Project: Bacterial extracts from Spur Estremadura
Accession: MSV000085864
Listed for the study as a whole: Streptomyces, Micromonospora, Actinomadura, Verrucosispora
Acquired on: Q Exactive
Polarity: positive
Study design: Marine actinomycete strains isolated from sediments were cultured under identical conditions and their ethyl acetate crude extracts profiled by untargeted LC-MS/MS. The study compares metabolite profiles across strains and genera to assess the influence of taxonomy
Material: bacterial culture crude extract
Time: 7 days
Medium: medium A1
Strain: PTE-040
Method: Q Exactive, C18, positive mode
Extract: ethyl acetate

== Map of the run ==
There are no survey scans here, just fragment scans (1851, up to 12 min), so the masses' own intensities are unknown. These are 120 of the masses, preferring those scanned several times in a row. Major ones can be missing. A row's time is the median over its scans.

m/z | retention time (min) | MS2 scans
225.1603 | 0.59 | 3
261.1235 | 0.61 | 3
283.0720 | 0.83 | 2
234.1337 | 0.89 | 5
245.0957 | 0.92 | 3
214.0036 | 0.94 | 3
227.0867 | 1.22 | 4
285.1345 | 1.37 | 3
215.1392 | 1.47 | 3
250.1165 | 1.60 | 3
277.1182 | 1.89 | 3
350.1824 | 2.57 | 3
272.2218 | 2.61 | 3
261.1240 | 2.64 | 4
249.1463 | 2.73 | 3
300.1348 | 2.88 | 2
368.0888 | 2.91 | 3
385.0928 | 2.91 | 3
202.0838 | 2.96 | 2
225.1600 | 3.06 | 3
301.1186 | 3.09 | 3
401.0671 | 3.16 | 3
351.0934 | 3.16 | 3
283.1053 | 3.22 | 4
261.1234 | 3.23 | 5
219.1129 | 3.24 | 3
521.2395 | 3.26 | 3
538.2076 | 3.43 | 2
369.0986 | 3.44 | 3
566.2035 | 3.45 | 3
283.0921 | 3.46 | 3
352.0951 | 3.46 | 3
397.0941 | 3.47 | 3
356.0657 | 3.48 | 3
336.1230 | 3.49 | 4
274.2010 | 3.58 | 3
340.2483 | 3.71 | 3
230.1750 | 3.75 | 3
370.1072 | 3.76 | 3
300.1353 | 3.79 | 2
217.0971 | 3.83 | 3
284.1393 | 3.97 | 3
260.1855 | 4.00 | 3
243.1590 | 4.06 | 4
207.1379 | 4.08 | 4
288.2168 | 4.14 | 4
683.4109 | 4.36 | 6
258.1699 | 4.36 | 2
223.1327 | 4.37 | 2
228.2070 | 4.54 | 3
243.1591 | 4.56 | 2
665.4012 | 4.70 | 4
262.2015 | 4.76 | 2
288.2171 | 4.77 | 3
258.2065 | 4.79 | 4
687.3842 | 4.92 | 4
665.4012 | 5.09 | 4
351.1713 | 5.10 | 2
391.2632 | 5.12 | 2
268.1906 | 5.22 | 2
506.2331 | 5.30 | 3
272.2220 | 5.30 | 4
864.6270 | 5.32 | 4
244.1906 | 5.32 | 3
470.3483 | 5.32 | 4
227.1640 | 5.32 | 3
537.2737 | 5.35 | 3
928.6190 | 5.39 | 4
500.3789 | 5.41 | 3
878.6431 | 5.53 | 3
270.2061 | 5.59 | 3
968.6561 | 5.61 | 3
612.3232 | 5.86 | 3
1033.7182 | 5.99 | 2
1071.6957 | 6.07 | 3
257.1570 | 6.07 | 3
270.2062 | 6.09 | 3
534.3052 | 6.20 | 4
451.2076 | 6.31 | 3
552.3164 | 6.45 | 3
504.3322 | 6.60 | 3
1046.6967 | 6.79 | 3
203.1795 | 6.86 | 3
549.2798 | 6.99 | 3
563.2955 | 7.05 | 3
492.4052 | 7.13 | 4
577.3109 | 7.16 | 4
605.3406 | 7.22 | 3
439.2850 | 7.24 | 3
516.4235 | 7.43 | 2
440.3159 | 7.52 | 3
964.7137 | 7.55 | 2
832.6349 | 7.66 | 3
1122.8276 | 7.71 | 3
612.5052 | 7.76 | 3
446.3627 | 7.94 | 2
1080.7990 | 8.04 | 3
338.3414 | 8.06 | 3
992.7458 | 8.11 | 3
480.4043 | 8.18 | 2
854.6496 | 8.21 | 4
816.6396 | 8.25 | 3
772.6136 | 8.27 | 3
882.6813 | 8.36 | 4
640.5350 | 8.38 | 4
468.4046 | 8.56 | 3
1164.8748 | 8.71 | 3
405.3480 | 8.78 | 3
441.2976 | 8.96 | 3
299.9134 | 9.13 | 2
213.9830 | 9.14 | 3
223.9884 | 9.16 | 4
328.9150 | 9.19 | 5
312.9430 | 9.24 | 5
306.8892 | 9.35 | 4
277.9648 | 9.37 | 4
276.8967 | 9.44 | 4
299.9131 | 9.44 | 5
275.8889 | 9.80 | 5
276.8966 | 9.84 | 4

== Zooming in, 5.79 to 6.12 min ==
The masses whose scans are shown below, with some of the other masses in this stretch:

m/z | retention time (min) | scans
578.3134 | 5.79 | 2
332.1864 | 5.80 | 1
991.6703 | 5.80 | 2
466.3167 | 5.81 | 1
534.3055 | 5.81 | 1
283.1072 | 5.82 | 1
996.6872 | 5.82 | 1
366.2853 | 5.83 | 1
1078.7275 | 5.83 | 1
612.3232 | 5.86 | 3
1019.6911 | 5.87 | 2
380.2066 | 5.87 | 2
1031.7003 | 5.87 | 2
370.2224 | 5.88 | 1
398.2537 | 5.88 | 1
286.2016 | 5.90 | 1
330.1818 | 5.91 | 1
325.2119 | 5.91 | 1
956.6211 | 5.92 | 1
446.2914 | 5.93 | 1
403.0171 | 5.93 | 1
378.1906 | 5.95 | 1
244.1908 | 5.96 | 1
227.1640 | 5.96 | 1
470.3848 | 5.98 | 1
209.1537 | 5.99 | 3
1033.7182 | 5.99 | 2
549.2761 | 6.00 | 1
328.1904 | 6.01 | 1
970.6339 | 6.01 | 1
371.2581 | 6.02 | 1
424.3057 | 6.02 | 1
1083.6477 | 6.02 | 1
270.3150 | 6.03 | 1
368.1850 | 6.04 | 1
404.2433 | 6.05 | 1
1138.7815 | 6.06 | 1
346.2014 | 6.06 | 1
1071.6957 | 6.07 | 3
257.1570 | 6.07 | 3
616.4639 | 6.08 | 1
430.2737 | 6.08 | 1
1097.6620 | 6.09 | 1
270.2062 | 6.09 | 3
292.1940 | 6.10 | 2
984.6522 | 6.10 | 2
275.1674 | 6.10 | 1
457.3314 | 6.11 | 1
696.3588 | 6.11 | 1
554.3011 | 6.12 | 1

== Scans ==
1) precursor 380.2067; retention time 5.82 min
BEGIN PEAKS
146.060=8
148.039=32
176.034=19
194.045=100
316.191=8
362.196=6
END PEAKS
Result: Ion C20H30NO6+, likely [M+H]+ of C20H29NO6; structure open. Likely class: Carboxylic acids and derivatives.
Annotated peaks: 362.196 C20H28NO5+ | 316.191 C19H26NO3+ | 194.045 C9H8NO4+ | 176.034 C9H6NO3+ | 148.039 C8H6NO2+ | 146.060 C9H8NO+

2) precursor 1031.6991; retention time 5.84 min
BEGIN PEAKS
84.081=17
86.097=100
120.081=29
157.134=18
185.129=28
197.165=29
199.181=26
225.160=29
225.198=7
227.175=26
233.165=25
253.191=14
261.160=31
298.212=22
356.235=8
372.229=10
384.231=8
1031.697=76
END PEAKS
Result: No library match. No formula scored well. Fragments with one fitting formula: 157.134 C8H17N2O+, 120.081 C8H10N+, 86.097 C5H12N+.

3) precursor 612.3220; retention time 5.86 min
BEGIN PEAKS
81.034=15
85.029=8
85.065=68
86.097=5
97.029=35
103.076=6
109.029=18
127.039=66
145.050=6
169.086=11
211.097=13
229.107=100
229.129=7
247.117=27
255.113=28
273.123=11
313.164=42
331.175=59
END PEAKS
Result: Ion C27H50NO14+, likely [M+NH4]+ of C27H46O14; structure open. Likely class: Saccharolipids.
Annotated peaks: 331.175 C16H27O7+ | 313.164 C16H25O6+ | 247.117 C11H19O6+ | 229.107 C11H17O5+ | 211.097 C11H15O4+ | 169.086 C9H13O3+ | 145.050 C6H9O4+ | 127.039 C6H7O3+ | 109.029 C6H5O2+ | 103.076 C5H11O2+ | 97.029 C5H5O2+ | 85.065 C5H9O+ | 85.029 C4H5O2+ | 81.034 C5H5O+

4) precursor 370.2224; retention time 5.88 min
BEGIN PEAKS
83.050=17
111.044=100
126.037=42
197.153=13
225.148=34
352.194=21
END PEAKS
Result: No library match. No formula scored well. Fragments with one fitting formula: 111.044 C6H7O2+, 83.050 C5H7O+.

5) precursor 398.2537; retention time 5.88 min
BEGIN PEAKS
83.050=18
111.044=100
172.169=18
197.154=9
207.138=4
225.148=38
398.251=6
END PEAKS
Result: Best ion formula, uncertain: C21H36NO6+.
Annotated peaks: 398.251 C21H36NO6+ precursor | 225.148 C13H21O3+ | 207.138 C13H19O2+ | 197.154 C12H21O2+ | 172.169 C10H22NO+ | 111.044 C6H7O2+ | 83.050 C5H7O+

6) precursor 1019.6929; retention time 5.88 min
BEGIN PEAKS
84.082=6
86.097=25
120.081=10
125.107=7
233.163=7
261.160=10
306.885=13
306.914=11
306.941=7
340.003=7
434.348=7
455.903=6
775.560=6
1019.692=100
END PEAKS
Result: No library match. No formula scored well. Fragments with one fitting formula: 125.107 C7H13N2+, 120.081 C8H10N+, 86.097 C5H12N+.

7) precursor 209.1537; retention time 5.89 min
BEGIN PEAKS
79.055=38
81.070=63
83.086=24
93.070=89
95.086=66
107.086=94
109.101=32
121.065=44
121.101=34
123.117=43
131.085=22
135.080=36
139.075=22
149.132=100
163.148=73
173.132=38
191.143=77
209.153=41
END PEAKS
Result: Composition C13H21O2+; not identified further.
Annotated peaks: 209.153 C13H21O2+ precursor | 191.143 C13H19O+ | 173.132 C13H17+ | 163.148 C12H19+ | 149.132 C11H17+ | 139.075 C8H11O2+ | 135.080 C9H11O+ | 131.085 C10H11+ | 123.117 C9H15+ | 121.101 C9H13+ | 121.065 C8H9O+ | 109.101 C8H13+ | 107.086 C8H11+ | 95.086 C7H11+ | 93.070 C7H9+ | 83.086 C6H11+ | 81.070 C6H9+ | 79.055 C6H7+

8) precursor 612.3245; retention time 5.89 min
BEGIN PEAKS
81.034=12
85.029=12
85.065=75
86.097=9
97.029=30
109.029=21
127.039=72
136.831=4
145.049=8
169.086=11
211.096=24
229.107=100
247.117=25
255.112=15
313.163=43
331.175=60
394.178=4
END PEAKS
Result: Ion C27H50NO14+, likely [M+NH4]+ of C27H46O14; structure open. Likely class: Saccharolipids.
Annotated peaks: 331.175 C16H27O7+ | 313.163 C16H25O6+ | 247.117 C11H19O6+ | 229.107 C11H17O5+ | 211.096 C11H15O4+ | 169.086 C9H13O3+ | 145.049 C6H9O4+ | 127.039 C6H7O3+ | 109.029 C6H5O2+ | 97.029 C5H5O2+ | 85.065 C5H9O+ | 85.029 C4H5O2+ | 81.034 C5H5O+

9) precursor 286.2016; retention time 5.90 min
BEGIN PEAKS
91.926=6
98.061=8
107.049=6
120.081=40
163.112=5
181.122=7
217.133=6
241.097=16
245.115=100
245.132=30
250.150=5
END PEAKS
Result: Composition C15H28NO4+; not identified further. A better scan would help confirm this. Much of the strong signal is not assigned to this ion.

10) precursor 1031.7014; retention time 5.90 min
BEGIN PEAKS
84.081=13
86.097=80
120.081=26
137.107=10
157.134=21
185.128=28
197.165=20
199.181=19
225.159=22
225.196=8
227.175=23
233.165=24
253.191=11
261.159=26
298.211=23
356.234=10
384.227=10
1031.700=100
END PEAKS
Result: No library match. No formula scored well. Fragments with one fitting formula: 157.134 C8H17N2O+, 137.107 C8H13N2+, 120.081 C8H10N+, 86.097 C5H12N+, 84.081 C5H10N+.

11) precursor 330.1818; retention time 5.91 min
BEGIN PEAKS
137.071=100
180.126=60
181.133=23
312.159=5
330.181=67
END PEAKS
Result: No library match. Candidate ion formulas, none certain: C18H24N3O3+ 0.65. Top candidate: [M+H]+ of C18H23N3O3. Assuming C18H24N3O3+: assigned ions: 181.133 C10H17N2O+, 137.071 C7H9N2O+.

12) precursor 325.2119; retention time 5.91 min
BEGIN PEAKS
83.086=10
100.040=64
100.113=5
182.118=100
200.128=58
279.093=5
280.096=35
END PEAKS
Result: Best ion formula, uncertain: C17H29N2O4+.
Annotated peaks: 200.128 C10H18NO3+ | 182.118 C10H16NO2+ | 100.113 C6H14N+ | 100.040 C4H6NO2+ | 83.086 C6H11+

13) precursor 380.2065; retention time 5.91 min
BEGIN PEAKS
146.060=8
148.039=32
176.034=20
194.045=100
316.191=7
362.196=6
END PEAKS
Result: Ion C20H30NO6+, likely [M+H]+ of C20H29NO6; structure open. Likely class: Carboxylic acids and derivatives.
Annotated peaks: 362.196 C20H28NO5+ | 316.191 C19H26NO3+ | 194.045 C9H8NO4+ | 176.034 C9H6NO3+ | 148.039 C8H6NO2+ | 146.060 C9H8NO+

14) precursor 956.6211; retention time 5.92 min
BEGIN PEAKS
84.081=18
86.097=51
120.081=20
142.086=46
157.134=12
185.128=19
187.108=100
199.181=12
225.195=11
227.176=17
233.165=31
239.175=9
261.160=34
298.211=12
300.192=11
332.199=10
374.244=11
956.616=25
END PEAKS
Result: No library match. No formula scored well. Fragments with one fitting formula: 157.134 C8H17N2O+, 142.086 C7H12NO2+, 120.081 C8H10N+, 86.097 C5H12N+.

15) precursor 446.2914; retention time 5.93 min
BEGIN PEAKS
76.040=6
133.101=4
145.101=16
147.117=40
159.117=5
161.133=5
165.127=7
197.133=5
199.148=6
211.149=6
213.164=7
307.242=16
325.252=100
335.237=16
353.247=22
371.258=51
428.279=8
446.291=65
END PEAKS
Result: Composition C26H40NO5+; not identified further. Likely class: Steroids and steroid derivatives.
Annotated peaks: 446.291 C26H40NO5+ precursor | 428.279 C26H38NO4+ | 371.258 C24H35O3+ | 353.247 C24H33O2+ | 335.237 C24H31O+ | 325.252 C23H33O+ | 307.242 C23H31+ | 213.164 C16H21+ | 211.149 C16H19+ | 199.148 C15H19+ | 197.133 C15H17+ | 165.127 C11H17O+ | 161.133 C12H17+ | 159.117 C12H15+ | 147.117 C11H15+ | 145.101 C11H13+ | 133.101 C10H13+ | 76.040 C2H6NO2+

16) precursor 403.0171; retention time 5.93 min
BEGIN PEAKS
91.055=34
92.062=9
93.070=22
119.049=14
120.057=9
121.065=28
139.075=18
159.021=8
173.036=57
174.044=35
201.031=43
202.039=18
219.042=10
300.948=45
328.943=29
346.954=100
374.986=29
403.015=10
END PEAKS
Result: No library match. Candidate ion formulas, none certain: C17H17Cl2O5S+ 0.19. Losses from the precursor: C2H4 to 374.986, C4H8 to 346.954. Fragments with one fitting formula: 121.065 C8H9O+, 93.070 C7H9+, 91.055 C7H7+.

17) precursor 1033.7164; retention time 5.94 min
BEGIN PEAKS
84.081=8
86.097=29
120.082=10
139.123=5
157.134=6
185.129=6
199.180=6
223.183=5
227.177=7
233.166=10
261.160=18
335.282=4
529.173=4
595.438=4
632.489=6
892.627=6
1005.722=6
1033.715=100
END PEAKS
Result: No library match. No formula scored well. Losses from the precursor: CO to 1005.722. Fragments with one fitting formula: 157.134 C8H17N2O+, 139.123 C8H15N2+.

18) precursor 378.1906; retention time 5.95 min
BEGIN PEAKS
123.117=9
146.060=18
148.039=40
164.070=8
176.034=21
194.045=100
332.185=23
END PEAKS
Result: Ion C20H28NO6+, likely [M+H]+ of C20H27NO6; structure open.
Annotated peaks: 332.185 C19H26NO4+ | 194.045 C9H8NO4+ | 176.034 C9H6NO3+ | 164.070 C9H10NO2+ | 148.039 C8H6NO2+ | 146.060 C9H8NO+ | 123.117 C9H15+

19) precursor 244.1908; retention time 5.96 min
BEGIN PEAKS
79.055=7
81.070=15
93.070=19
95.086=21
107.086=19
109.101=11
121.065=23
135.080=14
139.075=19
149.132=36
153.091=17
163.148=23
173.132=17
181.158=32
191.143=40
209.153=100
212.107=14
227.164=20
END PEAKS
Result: Ion C13H26NO3+, likely [M+NH4]+ of C13H22O3; structure open.
Annotated peaks: 227.164 C13H23O3+ | 209.153 C13H21O2+ | 191.143 C13H19O+ | 181.158 C12H21O+ | 173.132 C13H17+ | 163.148 C12H19+ | 149.132 C11H17+ | 121.065 C8H9O+ | 109.101 C8H13+ | 107.086 C8H11+ | 95.086 C7H11+ | 93.070 C7H9+ | 81.070 C6H9+ | 79.055 C6H7+

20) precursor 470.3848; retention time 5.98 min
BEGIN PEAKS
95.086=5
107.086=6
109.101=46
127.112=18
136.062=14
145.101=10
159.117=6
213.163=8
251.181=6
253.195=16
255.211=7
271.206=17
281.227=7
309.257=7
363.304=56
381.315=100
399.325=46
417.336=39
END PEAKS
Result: Ion C27H52NO5+, likely [M+NH4]+ of C27H48O5; structure open. Likely class: Steroids and steroid derivatives.
Chance of each structure for C27H48O5 [M+NH4]+: 14% 5beta-Bufol, CC(CCCC(C)(O)CO)C1CCC2C3C(O)CC4CC(O)CCC4(C)C3CC(O)C12C | 8% 5b-Cholestane-3a,7a,12a,24,25-pentol, CC(CCC(O)C(C)(C)O)C1CCC2C3C(O)CC4CC(O)CCC4(C)C3CC(O)C12C | 5% 5b-Cholestane-3a,7a,12a,23R,25-pentol, CC(CC(O)CC(C)(C)O)C1CCC2C3C(O)CC4CC(O)CCC4(C)C3CC(O)C12C | 4% 5beta-cholestane-3alpha,7alpha,12alpha,24,26-pentol, CC(CO)C(O)CCC(C)C1CCC2C3C(O)CC4CC(O)CCC4(C)C3CC(O)C12C | 69% none of these
Annotated peaks: 417.336 C27H45O3+ | 399.325 C27H43O2+ | 381.315 C27H41O+ | 255.211 C19H27+ | 253.195 C19H25+ | 213.163 C16H21+ | 159.117 C12H15+ | 145.101 C11H13+ | 127.112 C8H15O+ | 109.101 C8H13+ | 107.086 C8H11+ | 95.086 C7H11+

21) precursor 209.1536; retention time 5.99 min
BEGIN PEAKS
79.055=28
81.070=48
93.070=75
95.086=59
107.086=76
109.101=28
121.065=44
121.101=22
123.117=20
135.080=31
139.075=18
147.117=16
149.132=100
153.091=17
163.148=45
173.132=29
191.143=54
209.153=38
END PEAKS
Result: Composition C13H21O2+; not identified further.
Annotated peaks: 209.153 C13H21O2+ precursor | 191.143 C13H19O+ | 173.132 C13H17+ | 163.148 C12H19+ | 153.091 C9H13O2+ | 149.132 C11H17+ | 147.117 C11H15+ | 139.075 C8H11O2+ | 135.080 C9H11O+ | 123.117 C9H15+ | 121.101 C9H13+ | 121.065 C8H9O+ | 109.101 C8H13+ | 107.086 C8H11+ | 95.086 C7H11+ | 93.070 C7H9+ | 81.070 C6H9+ | 79.055 C6H7+

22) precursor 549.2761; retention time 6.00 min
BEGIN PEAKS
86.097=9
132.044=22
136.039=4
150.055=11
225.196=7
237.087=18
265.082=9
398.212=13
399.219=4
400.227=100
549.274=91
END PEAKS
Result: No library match. Candidate ion formulas, none certain: C35H37N2O4+ 0.33. Fragments with one fitting formula: 86.097 C5H12N+.

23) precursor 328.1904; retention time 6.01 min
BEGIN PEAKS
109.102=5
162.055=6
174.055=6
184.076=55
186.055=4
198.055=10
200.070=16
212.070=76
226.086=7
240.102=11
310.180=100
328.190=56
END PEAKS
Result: Precursor ion composition C20H26NO3+; no structure assigned.
Annotated peaks: 328.190 C20H26NO3+ precursor | 310.180 C20H24NO2+ | 240.102 C15H14NO2+ | 226.086 C14H12NO2+ | 212.070 C13H10NO2+ | 200.070 C12H10NO2+ | 198.055 C12H8NO2+ | 186.055 C11H8NO2+ | 184.076 C12H10NO+ | 174.055 C10H8NO2+ | 162.055 C9H8NO2+ | 109.102 C8H13+

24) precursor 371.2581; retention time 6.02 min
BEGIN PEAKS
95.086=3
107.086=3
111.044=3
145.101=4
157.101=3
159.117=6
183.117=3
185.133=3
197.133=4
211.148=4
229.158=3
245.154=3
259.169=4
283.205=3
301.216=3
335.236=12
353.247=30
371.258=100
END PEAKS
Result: Composition C24H35O3+; not identified further. Likely class: Steroids and steroid derivatives.
Annotated peaks: 371.258 C24H35O3+ precursor | 353.247 C24H33O2+ | 335.236 C24H31O+ | 301.216 C20H29O2+ | 283.205 C20H27O+ | 259.169 C17H23O2+ | 245.154 C16H21O2+ | 229.158 C16H21O+ | 211.148 C16H19+ | 197.133 C15H17+ | 185.133 C14H17+ | 183.117 C14H15+ | 159.117 C12H15+ | 157.101 C12H13+ | 145.101 C11H13+ | 111.044 C6H7O2+ | 107.086 C8H11+ | 95.086 C7H11+

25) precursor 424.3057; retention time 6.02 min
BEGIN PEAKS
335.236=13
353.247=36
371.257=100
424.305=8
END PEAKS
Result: [M+NH4]+ of C24H38O5; best candidate, uncertain: 3-Dehydrocholic acid, CC(CCC(=O)O)C1CCC2C3C(O)CC4CC(=O)CCC4(C)C3CC(O)C12C. Likely class: Steroids and steroid derivatives.
Chance of each structure for C24H38O5 [M+NH4]+: 53% 3-Dehydrocholic acid, CC(CCC(=O)O)C1CCC2C3C(O)CC4CC(=O)CCC4(C)C3CC(O)C12C | 47% none of these
Annotated peaks: 424.305 C24H42NO5+ precursor | 371.257 C24H35O3+ | 353.247 C24H33O2+ | 335.236 C24H31O+

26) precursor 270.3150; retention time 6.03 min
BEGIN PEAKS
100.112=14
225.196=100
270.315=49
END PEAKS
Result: Best ion formula, uncertain: C18H40N+. Much of the strong signal is not assigned to this ion.

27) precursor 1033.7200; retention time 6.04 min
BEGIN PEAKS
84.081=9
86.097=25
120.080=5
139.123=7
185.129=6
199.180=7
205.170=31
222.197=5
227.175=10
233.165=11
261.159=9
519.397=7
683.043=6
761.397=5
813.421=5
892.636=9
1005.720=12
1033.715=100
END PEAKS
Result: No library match. No formula scored well. Fragments with one fitting formula: 139.123 C8H15N2+, 120.080 C8H10N+, 86.097 C5H12N+.

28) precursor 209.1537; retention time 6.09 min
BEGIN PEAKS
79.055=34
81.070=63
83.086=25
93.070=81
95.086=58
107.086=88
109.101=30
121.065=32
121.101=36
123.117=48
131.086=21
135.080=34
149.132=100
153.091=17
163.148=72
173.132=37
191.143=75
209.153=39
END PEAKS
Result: Composition C13H21O2+; not identified further.
Annotated peaks: 209.153 C13H21O2+ precursor | 191.143 C13H19O+ | 173.132 C13H17+ | 163.148 C12H19+ | 153.091 C9H13O2+ | 149.132 C11H17+ | 135.080 C9H11O+ | 131.086 C10H11+ | 123.117 C9H15+ | 121.101 C9H13+ | 121.065 C8H9O+ | 109.101 C8H13+ | 107.086 C8H11+ | 95.086 C7H11+ | 93.070 C7H9+ | 83.086 C6H11+ | 81.070 C6H9+ | 79.055 C6H7+

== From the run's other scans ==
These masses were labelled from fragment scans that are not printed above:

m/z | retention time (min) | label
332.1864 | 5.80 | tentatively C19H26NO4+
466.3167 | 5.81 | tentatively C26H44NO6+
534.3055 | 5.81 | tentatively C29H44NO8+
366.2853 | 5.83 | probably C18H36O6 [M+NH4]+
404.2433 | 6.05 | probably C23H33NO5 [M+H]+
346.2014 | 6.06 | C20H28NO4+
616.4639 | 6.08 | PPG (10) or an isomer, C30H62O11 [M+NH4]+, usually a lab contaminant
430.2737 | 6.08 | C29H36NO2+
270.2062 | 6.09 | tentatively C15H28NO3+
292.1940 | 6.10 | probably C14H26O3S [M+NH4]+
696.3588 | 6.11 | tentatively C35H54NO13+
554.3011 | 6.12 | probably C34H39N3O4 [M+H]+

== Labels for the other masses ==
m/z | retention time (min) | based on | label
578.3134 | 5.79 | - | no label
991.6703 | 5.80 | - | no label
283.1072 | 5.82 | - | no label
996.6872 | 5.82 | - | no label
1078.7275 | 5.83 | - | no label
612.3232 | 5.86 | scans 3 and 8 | probably C27H46O14 [M+NH4]+
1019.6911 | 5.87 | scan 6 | no label
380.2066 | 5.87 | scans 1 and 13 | probably C20H29NO6 [M+H]+
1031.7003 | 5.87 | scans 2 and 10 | no label
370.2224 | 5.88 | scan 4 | no label
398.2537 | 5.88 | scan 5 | tentatively C21H36NO6+
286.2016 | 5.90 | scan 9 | probably C15H28NO4+ (the spectrum may be mixed)
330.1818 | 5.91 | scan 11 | no label
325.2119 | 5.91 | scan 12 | tentatively C17H29N2O4+
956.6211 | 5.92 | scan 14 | no label
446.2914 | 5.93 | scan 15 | C26H40NO5+
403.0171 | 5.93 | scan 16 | no label
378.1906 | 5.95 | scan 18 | probably C20H27NO6 [M+H]+
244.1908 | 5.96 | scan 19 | probably C13H22O3 [M+NH4]+
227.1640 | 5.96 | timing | probably [M+H]+ of the molecule that gives 244.1908 (C13H22O3)
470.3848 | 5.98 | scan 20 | probably C27H48O5 [M+NH4]+
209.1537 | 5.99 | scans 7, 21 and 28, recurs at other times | C13H21O2+ (perhaps background, or a peak's tail)
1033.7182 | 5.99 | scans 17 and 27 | no label
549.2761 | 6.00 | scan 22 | no label
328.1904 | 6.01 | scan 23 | C20H26NO3+
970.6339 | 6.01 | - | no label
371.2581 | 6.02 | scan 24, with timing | probably [M+H-2H2O]+ of the molecule that gives 424.3057 (tentatively 3-Dehydrocholic acid)
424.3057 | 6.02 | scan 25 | tentatively 3-Dehydrocholic acid, C24H38O5 [M+NH4]+
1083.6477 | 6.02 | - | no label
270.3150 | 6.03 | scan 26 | tentatively C18H40N+ (the spectrum may be mixed)
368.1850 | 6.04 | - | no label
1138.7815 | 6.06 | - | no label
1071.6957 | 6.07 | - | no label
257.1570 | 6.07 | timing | probably [M+H-H2O]+ of the molecule that gives 292.1940 (C14H26O3S)
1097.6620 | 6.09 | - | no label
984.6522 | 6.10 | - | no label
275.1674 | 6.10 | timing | probably [M+H]+ of the molecule that gives 292.1940 (C14H26O3S)
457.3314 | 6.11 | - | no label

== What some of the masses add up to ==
- At 5.96 min, 2 masses probably come from one molecule, C13H22O3: 244.1908 [M+NH4]+ and 227.1640 [M+H]+.
- At 6.02 min, 2 masses probably come from one molecule, tentatively 3-Dehydrocholic acid (C24H38O5): 424.3057 [M+NH4]+ and 371.2581 [M+H-2H2O]+.
- At 6.10 min, 3 masses probably come from one molecule, C14H26O3S: 292.1940 [M+NH4]+, 275.1674 [M+H]+ and 257.1570 [M+H-H2O]+.